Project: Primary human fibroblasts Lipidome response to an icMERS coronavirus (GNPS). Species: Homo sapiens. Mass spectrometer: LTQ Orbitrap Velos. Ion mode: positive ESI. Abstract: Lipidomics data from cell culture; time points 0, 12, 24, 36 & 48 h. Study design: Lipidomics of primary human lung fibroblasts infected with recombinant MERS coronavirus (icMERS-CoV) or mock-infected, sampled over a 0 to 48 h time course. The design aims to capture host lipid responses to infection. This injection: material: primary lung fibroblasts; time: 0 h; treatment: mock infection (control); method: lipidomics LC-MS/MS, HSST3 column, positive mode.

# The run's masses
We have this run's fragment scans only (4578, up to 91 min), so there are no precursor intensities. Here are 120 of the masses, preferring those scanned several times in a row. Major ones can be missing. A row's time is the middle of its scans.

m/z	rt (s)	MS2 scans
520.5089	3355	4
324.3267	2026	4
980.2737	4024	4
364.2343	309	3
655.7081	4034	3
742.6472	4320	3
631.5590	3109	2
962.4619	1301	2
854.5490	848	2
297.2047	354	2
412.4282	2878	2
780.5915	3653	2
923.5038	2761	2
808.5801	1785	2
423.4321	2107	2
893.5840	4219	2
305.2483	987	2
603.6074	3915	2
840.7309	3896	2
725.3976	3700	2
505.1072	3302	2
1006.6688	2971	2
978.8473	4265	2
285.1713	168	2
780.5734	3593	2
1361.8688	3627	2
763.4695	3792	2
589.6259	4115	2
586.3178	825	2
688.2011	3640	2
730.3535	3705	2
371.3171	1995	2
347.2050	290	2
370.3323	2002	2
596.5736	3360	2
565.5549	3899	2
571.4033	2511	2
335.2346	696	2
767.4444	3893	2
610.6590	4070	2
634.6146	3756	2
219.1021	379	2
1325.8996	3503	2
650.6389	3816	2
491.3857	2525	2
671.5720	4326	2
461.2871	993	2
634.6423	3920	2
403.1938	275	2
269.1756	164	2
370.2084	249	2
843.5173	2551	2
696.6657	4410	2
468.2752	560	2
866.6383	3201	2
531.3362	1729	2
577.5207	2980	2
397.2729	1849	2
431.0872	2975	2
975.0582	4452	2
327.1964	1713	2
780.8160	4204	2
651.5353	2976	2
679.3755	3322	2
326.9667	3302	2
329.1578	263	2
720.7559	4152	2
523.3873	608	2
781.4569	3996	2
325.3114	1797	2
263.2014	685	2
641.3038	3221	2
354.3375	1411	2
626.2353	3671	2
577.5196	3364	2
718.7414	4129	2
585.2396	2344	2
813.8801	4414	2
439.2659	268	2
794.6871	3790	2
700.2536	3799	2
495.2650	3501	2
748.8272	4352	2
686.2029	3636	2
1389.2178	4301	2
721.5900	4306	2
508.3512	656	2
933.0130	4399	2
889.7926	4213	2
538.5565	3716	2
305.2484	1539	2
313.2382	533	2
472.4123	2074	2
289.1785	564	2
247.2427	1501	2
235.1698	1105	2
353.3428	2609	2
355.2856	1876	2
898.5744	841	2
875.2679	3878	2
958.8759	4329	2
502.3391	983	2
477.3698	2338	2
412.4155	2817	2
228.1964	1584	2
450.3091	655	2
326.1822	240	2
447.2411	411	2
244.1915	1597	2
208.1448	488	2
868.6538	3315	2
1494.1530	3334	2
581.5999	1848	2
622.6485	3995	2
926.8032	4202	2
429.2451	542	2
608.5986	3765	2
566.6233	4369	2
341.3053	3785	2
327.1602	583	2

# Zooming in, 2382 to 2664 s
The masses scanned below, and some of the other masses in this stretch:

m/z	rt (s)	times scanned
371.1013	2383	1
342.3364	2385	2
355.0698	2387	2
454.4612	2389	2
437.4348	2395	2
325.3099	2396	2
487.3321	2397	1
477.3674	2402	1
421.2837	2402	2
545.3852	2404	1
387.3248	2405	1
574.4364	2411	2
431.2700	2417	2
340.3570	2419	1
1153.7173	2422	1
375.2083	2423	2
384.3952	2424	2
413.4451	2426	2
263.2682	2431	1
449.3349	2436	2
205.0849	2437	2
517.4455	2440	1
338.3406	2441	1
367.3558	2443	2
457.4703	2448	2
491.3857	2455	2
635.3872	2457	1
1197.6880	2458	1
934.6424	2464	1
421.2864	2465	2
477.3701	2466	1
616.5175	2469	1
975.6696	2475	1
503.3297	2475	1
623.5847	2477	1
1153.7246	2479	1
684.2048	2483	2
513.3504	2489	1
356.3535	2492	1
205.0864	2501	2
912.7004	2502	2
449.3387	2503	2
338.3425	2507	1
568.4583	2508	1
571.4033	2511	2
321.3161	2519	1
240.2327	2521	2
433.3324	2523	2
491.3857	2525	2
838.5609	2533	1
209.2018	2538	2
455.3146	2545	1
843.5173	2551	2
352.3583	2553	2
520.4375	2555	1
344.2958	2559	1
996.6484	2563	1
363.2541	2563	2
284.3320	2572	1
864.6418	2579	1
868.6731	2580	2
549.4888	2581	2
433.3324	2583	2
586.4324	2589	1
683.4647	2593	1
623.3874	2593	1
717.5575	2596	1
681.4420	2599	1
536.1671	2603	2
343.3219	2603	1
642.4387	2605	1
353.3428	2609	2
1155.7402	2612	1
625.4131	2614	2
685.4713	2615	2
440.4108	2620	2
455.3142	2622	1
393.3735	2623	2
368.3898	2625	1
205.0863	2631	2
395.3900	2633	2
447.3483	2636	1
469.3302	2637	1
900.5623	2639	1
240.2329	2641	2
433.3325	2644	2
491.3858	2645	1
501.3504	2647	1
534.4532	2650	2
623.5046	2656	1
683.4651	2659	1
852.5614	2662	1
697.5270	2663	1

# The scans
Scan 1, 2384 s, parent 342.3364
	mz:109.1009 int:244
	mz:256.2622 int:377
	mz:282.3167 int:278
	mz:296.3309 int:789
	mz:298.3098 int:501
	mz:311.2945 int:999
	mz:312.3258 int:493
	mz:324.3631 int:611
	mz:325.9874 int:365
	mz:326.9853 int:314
Precursor loses CH2O to 312.3258, CH5N to 311.2945, CH2O2 to 296.3309, C2H4O2 to 282.3167. C21H44NO2+; most likely C21H43NO2 as [M+H]+. No structure assigned. (p = 0.89).
Candidates for C21H43NO2 [M+H]+, with the chance of each: CCCCCCCCCCCCCCCNC(CC(C)C)C(=O)O, p=0.14 | CCCCCCCCCCCCCCCNC(C(=O)O)C(C)CC, p=0.09 | none of these, p=0.77

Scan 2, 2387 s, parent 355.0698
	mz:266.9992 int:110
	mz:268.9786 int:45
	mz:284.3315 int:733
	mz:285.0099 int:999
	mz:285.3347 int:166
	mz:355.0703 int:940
Reads as siloxane background ion. (p = 0.95)

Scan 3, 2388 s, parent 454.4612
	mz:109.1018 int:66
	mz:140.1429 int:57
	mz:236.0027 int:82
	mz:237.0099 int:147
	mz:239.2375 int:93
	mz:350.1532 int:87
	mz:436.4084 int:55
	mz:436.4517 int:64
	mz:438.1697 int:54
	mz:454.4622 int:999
Precursor loses H2O to 436.4517. Best ion formula, uncertain: C29H60NO2+. This scan alone may not settle the call.

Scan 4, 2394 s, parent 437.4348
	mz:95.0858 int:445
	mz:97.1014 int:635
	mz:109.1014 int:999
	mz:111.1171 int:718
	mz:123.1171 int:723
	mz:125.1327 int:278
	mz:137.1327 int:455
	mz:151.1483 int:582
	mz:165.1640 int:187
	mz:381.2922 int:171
C29H57O2+; most likely C29H56O2 as [M+H]+. No structure assigned. (p = 0.86)

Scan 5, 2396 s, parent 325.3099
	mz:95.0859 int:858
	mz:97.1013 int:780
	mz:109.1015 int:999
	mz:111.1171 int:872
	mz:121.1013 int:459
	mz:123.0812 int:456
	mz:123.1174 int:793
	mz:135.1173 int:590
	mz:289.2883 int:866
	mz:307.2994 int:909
Precursor loses H2O to 307.2994, 2 H2O to 289.2883. C21H41O2+; most likely C21H40O2 as [M+H]+. No structure assigned. (p = 0.77)

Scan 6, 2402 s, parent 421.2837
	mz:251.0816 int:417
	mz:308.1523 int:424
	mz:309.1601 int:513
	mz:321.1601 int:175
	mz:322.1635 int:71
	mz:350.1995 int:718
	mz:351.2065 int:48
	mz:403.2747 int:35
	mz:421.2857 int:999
C27H37N2O2+; most likely C27H36N2O2 as [M+H]+. No structure assigned. (p = 0.81). Class: Anthracenes.
Candidates for C27H36N2O2 [M+H]+, with the chance of each: CCCCCCCCNc1ccc(NCCCCC)c2c1C(=O)c1ccccc1C2=O (in silico), p=0.16 | CCCCC(CC)CNc1ccc(NCCC(C)C)c2c1C(=O)c1ccccc1C2=O, p=0.12 | none of these, p=0.72

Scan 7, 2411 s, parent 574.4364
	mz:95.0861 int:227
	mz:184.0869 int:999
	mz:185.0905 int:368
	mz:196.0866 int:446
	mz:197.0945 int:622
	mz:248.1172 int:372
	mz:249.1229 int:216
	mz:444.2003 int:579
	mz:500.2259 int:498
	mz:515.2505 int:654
Small ions: 95.0861 C7H11+.

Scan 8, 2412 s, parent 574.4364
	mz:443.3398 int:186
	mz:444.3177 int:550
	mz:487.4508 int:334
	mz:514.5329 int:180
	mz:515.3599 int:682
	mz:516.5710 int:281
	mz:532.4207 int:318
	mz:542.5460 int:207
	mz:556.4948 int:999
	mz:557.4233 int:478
Precursor loses C3H9N to 515.3599.

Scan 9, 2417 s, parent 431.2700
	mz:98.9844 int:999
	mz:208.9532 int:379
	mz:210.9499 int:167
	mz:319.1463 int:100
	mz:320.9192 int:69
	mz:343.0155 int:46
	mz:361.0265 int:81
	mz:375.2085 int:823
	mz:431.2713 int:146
Precursor loses C4H8 to 375.2085. Best ion formula, uncertain: C28H35N2O2+. This scan alone may not settle the call. Much of the strong signal is not assigned to this ion.

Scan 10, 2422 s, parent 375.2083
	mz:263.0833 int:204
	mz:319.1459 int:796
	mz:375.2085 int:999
Precursor loses C4H8 to 319.1459. Ranked ion formulas (unconfirmed): C24H27N2O2+, score 0.31.

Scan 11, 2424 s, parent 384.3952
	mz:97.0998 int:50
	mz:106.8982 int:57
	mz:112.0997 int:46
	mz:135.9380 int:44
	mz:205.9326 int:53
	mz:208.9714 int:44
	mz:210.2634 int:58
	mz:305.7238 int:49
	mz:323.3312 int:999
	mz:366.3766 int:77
Ranked ion formulas (unconfirmed): C23H50N3O+, score 0.14.

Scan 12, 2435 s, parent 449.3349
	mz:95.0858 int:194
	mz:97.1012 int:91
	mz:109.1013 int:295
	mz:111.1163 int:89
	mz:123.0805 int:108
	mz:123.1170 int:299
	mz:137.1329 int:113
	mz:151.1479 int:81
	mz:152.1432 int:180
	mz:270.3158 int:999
Small ions: 152.1432 C10H18N+, 137.1329 C10H17+, 123.1170 C9H15+, 109.1013 C8H13+, 95.0858 C7H11+.

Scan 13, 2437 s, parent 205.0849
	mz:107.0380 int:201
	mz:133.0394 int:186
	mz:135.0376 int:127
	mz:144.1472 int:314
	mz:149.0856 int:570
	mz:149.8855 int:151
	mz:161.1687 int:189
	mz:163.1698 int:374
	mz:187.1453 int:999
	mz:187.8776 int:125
Ion formula C12H13O3+; adduct and structure open. This scan alone may not settle the call. Much of the strong signal is not assigned to this ion.

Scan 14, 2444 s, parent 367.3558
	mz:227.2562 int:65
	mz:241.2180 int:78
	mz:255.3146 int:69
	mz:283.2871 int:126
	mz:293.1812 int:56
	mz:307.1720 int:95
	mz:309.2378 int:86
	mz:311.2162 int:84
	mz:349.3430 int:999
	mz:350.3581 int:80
Precursor loses H2O to 349.3430. Best ion formula, uncertain: C24H47O2+.

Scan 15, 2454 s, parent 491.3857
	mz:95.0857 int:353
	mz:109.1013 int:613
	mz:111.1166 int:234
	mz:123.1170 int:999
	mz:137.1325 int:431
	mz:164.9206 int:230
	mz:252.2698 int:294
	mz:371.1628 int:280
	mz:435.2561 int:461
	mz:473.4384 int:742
Best ion formula, uncertain: C29H51N2O4+.

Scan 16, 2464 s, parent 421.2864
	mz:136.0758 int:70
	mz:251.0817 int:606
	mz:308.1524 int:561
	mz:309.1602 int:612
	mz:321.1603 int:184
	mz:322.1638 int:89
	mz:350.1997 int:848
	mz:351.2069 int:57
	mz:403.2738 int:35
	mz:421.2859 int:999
C27H37N2O2+; most likely C27H36N2O2 as [M+H]+. No structure assigned. (p = 1.00). Class: Anthracenes.
Candidates for C27H36N2O2 [M+H]+, with the chance of each: CCCCCCCCNc1ccc(NCCCCC)c2c1C(=O)c1ccccc1C2=O (in silico), p=0.14 | 1-(2-ethylhexylamino)-4-(pentylamino)anthracene-9,10-dione, CCCCCNc1ccc(NCC(CC)CCCC)c2c1C(=O)c1ccccc1C2=O, p=0.06 | CCCCC(CC)CNc1ccc(NCCC(C)C)c2c1C(=O)c1ccccc1C2=O, p=0.04 | none of these, p=0.76

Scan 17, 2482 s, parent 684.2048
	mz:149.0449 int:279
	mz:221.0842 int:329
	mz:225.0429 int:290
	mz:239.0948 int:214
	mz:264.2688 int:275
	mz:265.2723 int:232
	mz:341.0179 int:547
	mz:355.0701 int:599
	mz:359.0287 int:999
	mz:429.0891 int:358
Reads as siloxane background ion. (p = 0.95)

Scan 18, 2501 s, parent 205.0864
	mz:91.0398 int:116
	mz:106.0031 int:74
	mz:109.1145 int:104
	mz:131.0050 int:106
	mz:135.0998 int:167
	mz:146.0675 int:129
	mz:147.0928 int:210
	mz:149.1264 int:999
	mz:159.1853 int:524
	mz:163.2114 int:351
Ion formula C12H13O3+; adduct and structure open. This scan alone may not settle the call. Much of the strong signal is not assigned to this ion.

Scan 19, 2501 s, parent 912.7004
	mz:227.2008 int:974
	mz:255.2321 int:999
C48H98NO14+; most likely C48H94O14 as [M+NH4]+. No structure assigned. (p = 0.88). Class: Glycerolipids.
Candidates for C48H94O14 [M+NH4]+, with the chance of each: CCCCCCCCCCCCCC(=O)OCCOCCOCCOCCOCCOCCOCCOCCOCCOCCOCCOC(=O)CCCCCCCCCCC (in silico), p=0.23 | none of these, p=0.77

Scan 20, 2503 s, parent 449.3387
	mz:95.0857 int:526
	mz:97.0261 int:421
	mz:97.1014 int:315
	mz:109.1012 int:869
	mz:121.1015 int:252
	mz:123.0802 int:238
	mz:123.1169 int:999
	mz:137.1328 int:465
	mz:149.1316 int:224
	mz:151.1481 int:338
Small ions: 151.1481 C11H19+, 137.1328 C10H17+, 123.1169 C9H15+, 109.1012 C8H13+, 95.0857 C7H11+.

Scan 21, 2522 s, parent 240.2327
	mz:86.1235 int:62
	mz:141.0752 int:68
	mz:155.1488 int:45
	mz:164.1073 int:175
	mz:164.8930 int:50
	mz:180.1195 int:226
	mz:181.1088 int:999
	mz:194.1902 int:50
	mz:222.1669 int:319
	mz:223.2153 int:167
Best ion formula, uncertain: C15H30NO+. Much of the strong signal is not assigned to this ion.

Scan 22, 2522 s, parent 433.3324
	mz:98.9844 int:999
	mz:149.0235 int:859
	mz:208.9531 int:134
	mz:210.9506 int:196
Best ion formula, uncertain: C27H45O4+. Much of the strong signal is not assigned to this ion.

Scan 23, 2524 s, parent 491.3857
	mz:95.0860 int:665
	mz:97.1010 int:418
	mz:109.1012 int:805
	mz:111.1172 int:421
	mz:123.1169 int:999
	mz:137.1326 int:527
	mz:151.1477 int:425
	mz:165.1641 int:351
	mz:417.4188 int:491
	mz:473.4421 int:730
Small ions: 137.1326 C10H17+, 123.1169 C9H15+, 111.1172 C8H15+, 109.1012 C8H13+, 95.0860 C7H11+.

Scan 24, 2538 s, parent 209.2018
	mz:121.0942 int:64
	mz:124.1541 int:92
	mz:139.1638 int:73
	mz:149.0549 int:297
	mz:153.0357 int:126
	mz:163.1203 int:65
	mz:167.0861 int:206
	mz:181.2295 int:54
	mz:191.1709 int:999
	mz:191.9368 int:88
Ion formula C13H25N2+; adduct and structure open. This scan alone may not settle the call. Much of the strong signal is not assigned to this ion.

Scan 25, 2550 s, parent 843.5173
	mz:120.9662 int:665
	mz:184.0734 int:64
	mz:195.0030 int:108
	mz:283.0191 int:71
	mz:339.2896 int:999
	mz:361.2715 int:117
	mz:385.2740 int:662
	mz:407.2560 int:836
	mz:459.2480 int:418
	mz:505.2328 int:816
C46H77NaO10P+; most likely C46H77O10P as [M+Na]+. No structure assigned. (p = 0.87) Class: Glycerophospholipids.

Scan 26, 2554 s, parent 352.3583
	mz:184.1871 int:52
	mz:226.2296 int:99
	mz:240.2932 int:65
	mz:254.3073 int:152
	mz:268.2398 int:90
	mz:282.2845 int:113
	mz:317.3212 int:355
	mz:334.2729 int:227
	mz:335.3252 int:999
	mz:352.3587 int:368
Precursor loses H2O + NH3 to 317.3212. Best ion formula, uncertain: C23H46NO+. This scan alone may not settle the call. Much of the strong signal is not assigned to this ion.

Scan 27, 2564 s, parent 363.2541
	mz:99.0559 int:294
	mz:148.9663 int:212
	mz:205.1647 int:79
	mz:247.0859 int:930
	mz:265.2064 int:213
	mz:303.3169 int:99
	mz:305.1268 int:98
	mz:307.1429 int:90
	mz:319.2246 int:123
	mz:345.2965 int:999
Ion formula C22H35O4+; adduct and structure open. This scan alone may not settle the call. Much of the strong signal is not assigned to this ion.

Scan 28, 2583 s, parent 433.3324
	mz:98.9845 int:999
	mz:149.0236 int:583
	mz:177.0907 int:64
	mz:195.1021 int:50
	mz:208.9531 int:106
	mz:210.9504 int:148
Best ion formula, uncertain: C27H45O4+. Much of the strong signal is not assigned to this ion.

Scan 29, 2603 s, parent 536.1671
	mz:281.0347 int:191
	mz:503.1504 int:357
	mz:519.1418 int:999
Reads as siloxane background ion. This scan alone may not settle the call. (p = 0.93)

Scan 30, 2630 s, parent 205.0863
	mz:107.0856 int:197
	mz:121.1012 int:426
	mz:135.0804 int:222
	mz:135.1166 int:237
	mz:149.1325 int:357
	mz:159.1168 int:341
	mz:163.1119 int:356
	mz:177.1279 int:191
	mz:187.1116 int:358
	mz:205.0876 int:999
Best ion formula, uncertain: C12H13O3+.

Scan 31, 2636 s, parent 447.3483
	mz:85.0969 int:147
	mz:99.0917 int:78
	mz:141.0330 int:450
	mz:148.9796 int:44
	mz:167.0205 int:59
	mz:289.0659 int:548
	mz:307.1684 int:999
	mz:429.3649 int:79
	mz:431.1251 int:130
Ion formula C28H47O4+; adduct and structure open. This scan alone may not settle the call. Much of the strong signal is not assigned to this ion.

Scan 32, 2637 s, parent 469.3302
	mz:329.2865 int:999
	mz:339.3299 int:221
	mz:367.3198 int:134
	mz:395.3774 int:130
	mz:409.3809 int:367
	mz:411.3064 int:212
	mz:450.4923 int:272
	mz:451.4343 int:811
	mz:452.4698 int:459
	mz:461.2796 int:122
Best ion formula, uncertain: C28H46NaO4+. Another ion of the same compound would help confirm this.

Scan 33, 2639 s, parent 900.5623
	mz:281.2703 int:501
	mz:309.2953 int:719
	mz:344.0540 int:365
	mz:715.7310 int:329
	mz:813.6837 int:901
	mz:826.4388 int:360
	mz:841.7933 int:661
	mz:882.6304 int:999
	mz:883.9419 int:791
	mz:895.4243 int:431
Best ion formula, uncertain: C47H83NO13P+. Another ion of the same compound would help confirm this. Much of the strong signal is not assigned to this ion.

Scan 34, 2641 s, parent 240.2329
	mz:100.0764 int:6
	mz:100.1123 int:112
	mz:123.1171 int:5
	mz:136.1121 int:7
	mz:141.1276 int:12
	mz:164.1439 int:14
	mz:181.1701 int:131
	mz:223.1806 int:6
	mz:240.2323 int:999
Best ion formula, uncertain: C15H30NO+.

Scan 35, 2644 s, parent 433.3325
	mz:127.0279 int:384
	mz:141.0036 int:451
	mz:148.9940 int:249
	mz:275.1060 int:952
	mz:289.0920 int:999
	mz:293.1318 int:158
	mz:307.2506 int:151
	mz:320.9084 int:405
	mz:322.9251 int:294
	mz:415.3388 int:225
Best ion formula, uncertain: C27H45O4+. This scan alone may not settle the call. Much of the strong signal is not assigned to this ion.

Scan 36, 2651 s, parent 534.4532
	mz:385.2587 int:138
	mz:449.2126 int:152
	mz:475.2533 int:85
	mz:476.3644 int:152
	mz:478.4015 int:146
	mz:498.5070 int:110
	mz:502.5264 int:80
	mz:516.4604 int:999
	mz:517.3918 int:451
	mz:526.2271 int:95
Best ion formula, uncertain: C33H60NO4+. This scan alone may not settle the call.

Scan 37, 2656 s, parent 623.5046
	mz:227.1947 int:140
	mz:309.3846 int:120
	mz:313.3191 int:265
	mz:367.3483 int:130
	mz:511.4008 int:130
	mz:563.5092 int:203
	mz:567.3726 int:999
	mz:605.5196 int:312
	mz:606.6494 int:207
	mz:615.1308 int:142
Ion formula C41H67O4+; adduct and structure open. This scan alone may not settle the call. Much of the strong signal is not assigned to this ion.

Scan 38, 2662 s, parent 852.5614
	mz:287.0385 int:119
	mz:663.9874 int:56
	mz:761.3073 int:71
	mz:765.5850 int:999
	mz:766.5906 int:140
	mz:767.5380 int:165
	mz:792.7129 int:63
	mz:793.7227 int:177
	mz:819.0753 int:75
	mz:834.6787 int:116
Best ion formula, uncertain: C43H83NO13P+. Another ion of the same compound would help confirm this. Much of the strong signal is not assigned to this ion.

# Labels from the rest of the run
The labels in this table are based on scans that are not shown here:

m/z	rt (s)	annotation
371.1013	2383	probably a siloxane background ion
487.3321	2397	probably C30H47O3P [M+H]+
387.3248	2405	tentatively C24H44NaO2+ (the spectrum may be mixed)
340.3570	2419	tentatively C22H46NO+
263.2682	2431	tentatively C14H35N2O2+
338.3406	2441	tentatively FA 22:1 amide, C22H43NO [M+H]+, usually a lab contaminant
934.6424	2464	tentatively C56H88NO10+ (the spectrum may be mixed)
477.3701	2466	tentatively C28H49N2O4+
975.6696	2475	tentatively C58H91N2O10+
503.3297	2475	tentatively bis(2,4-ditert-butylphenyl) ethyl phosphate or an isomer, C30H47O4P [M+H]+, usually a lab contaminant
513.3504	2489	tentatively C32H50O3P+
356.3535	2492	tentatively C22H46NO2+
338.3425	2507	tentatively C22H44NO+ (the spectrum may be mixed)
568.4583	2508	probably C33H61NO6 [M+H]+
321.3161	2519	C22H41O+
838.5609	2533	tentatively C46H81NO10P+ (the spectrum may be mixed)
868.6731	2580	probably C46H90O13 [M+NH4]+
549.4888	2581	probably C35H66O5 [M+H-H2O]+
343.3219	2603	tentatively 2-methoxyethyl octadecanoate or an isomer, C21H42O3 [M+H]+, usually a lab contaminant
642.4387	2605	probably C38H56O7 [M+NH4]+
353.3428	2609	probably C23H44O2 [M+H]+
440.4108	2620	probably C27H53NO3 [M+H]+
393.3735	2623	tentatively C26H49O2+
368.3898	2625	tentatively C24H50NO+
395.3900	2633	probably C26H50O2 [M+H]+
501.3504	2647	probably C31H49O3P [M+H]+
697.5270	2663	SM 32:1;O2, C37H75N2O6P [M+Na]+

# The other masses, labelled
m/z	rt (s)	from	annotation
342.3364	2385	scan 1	probably C21H43NO2 [M+H]+
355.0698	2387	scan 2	probably a siloxane background ion
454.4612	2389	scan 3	tentatively C29H60NO2+
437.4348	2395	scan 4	probably C29H56O2 [M+H]+
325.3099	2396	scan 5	probably C21H40O2 [M+H]+
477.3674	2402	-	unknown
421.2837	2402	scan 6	probably C27H36N2O2 [M+H]+
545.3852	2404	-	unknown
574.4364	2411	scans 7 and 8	unknown
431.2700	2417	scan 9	tentatively C28H35N2O2+ (the spectrum may be mixed)
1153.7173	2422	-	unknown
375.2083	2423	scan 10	unknown
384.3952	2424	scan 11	unknown
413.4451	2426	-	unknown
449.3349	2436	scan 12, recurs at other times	unknown (perhaps background, or a peak's tail)
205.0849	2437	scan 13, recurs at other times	probably C12H13O3+ (the spectrum may be mixed) (perhaps background, or a peak's tail)
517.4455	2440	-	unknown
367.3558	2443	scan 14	tentatively C24H47O2+
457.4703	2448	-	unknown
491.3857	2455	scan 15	tentatively C29H51N2O4+
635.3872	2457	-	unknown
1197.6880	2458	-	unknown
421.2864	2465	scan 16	probably C27H36N2O2 [M+H]+
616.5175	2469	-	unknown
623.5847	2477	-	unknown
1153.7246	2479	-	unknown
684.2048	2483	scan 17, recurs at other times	probably a siloxane background ion (perhaps background, or a peak's tail)
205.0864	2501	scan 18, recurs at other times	probably C12H13O3+ (the spectrum may be mixed) (perhaps background, or a peak's tail)
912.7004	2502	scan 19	probably C48H94O14 [M+NH4]+
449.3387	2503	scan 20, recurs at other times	unknown (perhaps background, or a peak's tail)
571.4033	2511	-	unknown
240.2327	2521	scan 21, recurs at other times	tentatively C15H30NO+ (the spectrum may be mixed) (perhaps background, or a peak's tail)
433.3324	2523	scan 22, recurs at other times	tentatively C27H45O4+ (the spectrum may be mixed) (perhaps background, or a peak's tail)
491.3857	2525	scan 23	unknown
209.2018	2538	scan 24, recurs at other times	probably C13H25N2+ (the spectrum may be mixed) (perhaps background, or a peak's tail)
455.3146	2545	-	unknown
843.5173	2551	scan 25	probably C46H77O10P [M+Na]+
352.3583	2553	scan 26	tentatively C23H46NO+ (the spectrum may be mixed)
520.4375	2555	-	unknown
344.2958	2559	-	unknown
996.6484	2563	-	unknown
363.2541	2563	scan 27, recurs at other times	probably C22H35O4+ (the spectrum may be mixed) (perhaps background, or a peak's tail)
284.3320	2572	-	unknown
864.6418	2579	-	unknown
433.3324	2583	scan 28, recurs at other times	tentatively C27H45O4+ (the spectrum may be mixed) (perhaps background, or a peak's tail)
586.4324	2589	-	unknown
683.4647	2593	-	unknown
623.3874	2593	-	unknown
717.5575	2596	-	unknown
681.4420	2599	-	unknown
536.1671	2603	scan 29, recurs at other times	probably a siloxane background ion (perhaps background, or a peak's tail)
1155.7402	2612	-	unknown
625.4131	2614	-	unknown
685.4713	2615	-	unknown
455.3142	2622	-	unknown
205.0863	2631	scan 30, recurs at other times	tentatively C12H13O3+ (perhaps background, or a peak's tail)
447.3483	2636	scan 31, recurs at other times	probably C28H47O4+ (the spectrum may be mixed) (perhaps background, or a peak's tail)
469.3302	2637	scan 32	tentatively C28H46NaO4+
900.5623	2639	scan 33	tentatively C47H83NO13P+ (the spectrum may be mixed)
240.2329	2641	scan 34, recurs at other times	tentatively C15H30NO+ (perhaps background, or a peak's tail)
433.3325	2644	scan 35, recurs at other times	tentatively C27H45O4+ (the spectrum may be mixed) (perhaps background, or a peak's tail)
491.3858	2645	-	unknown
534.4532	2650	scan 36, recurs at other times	tentatively C33H60NO4+ (perhaps background, or a peak's tail)
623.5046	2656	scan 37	probably C41H67O4+ (the spectrum may be mixed)
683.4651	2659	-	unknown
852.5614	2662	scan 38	tentatively C43H83NO13P+ (the spectrum may be mixed)